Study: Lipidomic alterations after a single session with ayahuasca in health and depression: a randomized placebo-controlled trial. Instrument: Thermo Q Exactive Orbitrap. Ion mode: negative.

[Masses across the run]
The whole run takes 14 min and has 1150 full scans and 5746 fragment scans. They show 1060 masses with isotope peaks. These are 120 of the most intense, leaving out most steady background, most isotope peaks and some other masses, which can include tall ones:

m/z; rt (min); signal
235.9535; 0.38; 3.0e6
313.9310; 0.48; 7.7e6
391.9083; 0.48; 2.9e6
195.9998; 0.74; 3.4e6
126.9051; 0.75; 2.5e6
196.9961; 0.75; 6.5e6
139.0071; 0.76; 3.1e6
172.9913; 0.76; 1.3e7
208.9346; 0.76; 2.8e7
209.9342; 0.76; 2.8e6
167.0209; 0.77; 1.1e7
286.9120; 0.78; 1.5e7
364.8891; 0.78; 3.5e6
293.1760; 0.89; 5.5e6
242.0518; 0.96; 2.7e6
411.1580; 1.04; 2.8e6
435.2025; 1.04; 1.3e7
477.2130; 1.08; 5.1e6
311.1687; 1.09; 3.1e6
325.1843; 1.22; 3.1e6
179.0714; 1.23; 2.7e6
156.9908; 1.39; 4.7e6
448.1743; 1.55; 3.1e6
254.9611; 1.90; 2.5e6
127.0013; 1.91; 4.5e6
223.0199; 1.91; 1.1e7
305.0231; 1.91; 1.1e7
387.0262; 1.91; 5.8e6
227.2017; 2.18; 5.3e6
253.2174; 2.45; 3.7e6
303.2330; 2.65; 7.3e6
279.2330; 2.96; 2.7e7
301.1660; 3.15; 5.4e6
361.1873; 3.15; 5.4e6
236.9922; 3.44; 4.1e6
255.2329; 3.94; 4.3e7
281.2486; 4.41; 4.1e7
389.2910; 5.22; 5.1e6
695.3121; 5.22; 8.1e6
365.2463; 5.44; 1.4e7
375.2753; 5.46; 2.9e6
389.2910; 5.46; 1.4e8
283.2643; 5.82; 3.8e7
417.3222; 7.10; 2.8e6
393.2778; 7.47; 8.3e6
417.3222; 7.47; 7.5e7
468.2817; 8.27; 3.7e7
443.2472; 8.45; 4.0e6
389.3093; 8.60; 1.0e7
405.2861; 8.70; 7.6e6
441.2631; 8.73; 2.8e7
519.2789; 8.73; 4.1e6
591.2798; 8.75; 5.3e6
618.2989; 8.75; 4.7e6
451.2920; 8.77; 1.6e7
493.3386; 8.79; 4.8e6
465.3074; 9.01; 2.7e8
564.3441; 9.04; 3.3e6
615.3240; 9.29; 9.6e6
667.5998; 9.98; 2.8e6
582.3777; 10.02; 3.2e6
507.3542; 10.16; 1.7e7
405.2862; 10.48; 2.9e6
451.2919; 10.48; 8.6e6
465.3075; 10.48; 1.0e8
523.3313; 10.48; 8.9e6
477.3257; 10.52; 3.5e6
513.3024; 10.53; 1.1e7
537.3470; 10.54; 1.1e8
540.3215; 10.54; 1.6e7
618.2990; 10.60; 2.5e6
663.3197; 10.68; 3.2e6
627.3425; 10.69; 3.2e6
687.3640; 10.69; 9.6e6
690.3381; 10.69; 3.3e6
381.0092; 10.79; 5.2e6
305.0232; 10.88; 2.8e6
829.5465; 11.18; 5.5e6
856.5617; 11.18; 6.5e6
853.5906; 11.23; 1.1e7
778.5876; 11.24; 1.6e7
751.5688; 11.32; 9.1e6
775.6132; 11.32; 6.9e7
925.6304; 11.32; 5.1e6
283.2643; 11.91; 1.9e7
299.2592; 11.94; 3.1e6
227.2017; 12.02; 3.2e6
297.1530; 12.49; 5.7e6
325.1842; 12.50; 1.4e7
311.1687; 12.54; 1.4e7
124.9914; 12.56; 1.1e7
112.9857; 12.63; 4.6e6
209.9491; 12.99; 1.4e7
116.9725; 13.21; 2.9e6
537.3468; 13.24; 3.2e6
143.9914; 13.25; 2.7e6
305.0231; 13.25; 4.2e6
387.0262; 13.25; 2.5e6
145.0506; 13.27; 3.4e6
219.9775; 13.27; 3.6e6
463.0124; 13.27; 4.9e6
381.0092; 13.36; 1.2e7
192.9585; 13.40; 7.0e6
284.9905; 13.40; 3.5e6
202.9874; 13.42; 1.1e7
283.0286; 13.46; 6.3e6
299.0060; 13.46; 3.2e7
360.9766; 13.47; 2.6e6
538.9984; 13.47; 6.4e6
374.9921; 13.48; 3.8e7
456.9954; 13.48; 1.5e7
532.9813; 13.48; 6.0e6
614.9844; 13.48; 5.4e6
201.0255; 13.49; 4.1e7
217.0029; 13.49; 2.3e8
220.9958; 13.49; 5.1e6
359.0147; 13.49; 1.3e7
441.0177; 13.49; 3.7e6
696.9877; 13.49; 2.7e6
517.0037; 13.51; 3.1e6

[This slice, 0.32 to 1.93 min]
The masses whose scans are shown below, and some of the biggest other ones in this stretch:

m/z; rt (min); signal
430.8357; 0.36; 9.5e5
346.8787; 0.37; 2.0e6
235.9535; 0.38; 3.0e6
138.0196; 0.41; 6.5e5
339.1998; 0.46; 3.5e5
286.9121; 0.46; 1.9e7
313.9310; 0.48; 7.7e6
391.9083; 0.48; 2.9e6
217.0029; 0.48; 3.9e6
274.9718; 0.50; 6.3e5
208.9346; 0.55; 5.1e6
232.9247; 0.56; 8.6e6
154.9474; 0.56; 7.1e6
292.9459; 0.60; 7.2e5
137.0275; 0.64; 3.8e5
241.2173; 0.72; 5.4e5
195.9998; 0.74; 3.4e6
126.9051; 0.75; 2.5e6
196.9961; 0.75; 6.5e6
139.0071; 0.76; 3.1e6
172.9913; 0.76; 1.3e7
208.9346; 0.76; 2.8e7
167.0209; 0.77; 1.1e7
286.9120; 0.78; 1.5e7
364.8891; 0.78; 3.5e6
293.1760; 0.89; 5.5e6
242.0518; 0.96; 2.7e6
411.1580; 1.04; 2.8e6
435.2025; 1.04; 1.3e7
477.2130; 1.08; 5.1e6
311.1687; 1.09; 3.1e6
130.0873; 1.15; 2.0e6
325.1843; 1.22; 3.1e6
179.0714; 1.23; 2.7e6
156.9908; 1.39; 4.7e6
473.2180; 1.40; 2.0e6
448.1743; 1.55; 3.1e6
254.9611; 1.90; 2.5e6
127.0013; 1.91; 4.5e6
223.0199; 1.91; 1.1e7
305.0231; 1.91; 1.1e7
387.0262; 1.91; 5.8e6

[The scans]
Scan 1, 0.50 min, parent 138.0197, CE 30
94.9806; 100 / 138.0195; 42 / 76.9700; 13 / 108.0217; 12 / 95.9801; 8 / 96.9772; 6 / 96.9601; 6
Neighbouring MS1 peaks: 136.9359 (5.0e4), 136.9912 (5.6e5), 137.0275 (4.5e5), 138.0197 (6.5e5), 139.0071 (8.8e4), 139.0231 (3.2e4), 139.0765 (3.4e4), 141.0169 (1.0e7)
Ion formula C6H4NO3-; adduct and structure open. Some main peaks are unassigned, so the spectrum may be mixed.

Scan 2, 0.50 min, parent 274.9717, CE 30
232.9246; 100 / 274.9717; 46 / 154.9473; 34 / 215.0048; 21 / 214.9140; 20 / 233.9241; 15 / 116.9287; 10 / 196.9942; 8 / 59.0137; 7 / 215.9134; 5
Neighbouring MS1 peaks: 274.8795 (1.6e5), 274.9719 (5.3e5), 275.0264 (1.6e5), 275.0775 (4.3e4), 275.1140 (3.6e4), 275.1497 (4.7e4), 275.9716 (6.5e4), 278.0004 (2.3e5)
Reads as inorganic or metal-containing ion. Estimated probability 0.80.

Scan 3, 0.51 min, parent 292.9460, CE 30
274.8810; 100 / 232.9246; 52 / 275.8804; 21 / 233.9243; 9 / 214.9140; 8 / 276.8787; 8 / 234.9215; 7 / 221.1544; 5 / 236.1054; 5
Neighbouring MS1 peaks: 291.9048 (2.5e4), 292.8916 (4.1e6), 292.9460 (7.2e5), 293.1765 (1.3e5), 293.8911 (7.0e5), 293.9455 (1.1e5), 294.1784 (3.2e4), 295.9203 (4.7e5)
Reads as inorganic or metal-containing ion. Estimated probability 0.80. The spectrum may be mixed.

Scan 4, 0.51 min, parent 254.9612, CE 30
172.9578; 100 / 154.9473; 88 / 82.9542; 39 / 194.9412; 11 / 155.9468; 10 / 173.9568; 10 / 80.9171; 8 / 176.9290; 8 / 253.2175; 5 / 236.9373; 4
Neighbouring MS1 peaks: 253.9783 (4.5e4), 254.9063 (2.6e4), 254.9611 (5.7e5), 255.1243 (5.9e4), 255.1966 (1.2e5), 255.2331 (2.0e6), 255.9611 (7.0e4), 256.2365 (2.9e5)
Reads as inorganic or metal-containing ion. Estimated probability 0.80. The spectrum may be mixed.

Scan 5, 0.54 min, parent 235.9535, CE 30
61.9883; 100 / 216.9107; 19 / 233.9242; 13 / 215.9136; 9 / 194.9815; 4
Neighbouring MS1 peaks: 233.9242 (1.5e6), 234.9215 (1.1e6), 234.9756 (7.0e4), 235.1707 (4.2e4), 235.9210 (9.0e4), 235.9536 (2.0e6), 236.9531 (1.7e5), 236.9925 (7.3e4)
Reads as inorganic or metal-containing ion. Estimated probability 0.80.

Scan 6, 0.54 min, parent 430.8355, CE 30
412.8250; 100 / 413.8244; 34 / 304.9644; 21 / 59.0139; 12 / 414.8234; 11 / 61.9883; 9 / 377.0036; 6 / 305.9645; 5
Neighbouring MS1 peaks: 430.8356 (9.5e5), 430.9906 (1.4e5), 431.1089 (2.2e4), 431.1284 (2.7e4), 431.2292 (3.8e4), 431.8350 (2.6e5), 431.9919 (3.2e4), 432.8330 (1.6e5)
Reads as inorganic or metal-containing ion. Estimated probability 0.80.

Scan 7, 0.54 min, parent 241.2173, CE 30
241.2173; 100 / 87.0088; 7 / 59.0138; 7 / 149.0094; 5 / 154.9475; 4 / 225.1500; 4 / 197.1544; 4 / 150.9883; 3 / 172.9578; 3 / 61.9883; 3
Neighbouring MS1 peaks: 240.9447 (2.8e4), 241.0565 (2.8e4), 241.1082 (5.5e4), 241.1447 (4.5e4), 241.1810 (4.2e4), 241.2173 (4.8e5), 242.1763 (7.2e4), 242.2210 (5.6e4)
Ion formula probably C15H29O2-.

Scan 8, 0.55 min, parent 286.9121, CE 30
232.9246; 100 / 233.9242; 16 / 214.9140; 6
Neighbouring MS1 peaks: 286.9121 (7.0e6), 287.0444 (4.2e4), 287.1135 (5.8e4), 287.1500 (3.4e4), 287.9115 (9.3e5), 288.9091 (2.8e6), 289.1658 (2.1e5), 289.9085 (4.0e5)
Reads as inorganic or metal-containing ion. Estimated probability 0.80.

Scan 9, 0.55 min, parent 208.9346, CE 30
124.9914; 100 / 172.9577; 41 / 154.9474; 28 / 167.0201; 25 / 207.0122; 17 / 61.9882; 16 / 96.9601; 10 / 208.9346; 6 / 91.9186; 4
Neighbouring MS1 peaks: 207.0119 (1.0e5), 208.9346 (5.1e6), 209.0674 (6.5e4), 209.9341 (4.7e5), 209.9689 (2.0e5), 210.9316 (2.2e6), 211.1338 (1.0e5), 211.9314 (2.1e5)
Reads as inorganic or metal-containing ion. A better scan would help confirm this. Estimated probability 0.78.

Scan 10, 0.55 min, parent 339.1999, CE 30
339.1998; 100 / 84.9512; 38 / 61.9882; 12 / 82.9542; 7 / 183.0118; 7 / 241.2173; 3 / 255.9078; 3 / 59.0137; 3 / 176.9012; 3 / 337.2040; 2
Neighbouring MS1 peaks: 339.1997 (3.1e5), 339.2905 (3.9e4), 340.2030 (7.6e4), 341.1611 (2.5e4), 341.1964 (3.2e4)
Fragments with one fitting formula: 59.0137 C2H3O2-. Formula: undetermined. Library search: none.

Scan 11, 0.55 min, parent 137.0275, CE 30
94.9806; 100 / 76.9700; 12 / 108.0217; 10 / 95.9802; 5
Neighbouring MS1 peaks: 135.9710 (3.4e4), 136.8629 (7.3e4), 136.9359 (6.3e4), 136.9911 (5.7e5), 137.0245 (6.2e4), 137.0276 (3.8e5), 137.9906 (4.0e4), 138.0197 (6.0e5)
Mass differences fit C3H6 to 94.9806. Formula candidates: C4H9O3S- 0.47. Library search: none. The spectrum may be mixed.

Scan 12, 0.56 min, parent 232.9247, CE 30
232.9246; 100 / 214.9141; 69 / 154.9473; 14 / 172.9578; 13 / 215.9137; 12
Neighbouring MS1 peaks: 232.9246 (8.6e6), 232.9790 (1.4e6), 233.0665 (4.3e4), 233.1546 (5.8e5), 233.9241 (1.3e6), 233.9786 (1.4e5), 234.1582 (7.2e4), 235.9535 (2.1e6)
Reads as inorganic or metal-containing ion. Estimated probability 0.80.

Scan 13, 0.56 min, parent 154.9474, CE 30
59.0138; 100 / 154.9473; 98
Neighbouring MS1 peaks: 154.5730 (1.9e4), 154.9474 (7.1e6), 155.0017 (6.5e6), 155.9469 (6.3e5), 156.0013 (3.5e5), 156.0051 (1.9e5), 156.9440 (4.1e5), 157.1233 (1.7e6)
Ion formula probably C2H3O4S2-. A better scan would help confirm this. Estimated probability 0.74.
Fragment ions:
- 59.0138 C2H3O2-
- 154.9473 precursor

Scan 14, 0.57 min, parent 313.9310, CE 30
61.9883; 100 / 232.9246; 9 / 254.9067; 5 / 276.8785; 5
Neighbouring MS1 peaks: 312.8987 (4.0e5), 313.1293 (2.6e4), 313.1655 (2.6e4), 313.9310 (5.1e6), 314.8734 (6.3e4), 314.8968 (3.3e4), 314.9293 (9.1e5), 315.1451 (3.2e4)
Probably not a sample metabolite as such: salt cluster ion, C2H8NO8SNa3K-. Estimated probability 0.96.

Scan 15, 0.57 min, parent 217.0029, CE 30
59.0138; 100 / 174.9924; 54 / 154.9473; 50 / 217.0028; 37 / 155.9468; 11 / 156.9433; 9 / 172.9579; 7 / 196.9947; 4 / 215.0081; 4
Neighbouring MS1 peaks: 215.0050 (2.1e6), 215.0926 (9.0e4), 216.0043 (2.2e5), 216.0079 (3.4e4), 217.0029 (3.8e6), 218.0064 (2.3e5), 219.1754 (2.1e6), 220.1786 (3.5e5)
Mass differences fit C2H2O to 174.9924. Fragments with one fitting formula: 59.0138 C2H3O2-. Formula: undetermined. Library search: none.

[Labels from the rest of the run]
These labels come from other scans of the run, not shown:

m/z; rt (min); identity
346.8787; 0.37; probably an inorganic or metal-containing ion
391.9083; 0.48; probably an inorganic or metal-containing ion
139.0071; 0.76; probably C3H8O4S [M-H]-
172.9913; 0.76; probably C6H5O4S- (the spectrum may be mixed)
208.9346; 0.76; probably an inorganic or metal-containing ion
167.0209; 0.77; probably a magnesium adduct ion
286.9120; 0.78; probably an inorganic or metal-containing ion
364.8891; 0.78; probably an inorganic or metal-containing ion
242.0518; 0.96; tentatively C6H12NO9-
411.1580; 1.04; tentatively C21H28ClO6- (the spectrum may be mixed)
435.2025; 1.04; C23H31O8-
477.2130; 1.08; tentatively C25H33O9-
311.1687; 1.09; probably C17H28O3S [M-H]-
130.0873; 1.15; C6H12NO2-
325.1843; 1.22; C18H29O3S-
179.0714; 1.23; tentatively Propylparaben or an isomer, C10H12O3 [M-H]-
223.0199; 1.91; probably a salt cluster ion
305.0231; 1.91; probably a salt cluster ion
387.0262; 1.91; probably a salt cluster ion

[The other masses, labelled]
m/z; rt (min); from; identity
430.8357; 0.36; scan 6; probably an inorganic or metal-containing ion
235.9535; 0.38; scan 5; probably an inorganic or metal-containing ion
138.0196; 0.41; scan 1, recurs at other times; probably C6H4NO3- (the spectrum may be mixed) (perhaps background, or a peak's tail)
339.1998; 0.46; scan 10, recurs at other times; no label (perhaps background, or a peak's tail)
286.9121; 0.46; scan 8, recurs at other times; probably an inorganic or metal-containing ion (perhaps background, or a peak's tail)
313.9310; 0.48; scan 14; probably a salt cluster ion
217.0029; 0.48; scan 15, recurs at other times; no label (perhaps background, or a peak's tail)
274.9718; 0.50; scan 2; probably an inorganic or metal-containing ion
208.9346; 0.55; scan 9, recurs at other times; probably an inorganic or metal-containing ion (perhaps background, or a peak's tail)
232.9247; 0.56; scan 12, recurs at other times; probably an inorganic or metal-containing ion (perhaps background, or a peak's tail)
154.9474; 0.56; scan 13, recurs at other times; tentatively C2H3O4S2- (perhaps background, or a peak's tail)
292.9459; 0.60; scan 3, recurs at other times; probably an inorganic or metal-containing ion (perhaps background, or a peak's tail)
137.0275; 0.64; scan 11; no label
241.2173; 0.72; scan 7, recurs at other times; tentatively C15H29O2- (perhaps background, or a peak's tail)
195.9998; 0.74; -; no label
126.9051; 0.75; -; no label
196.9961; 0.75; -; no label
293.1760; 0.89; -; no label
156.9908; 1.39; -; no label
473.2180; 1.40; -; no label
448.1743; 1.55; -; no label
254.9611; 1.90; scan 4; probably an inorganic or metal-containing ion
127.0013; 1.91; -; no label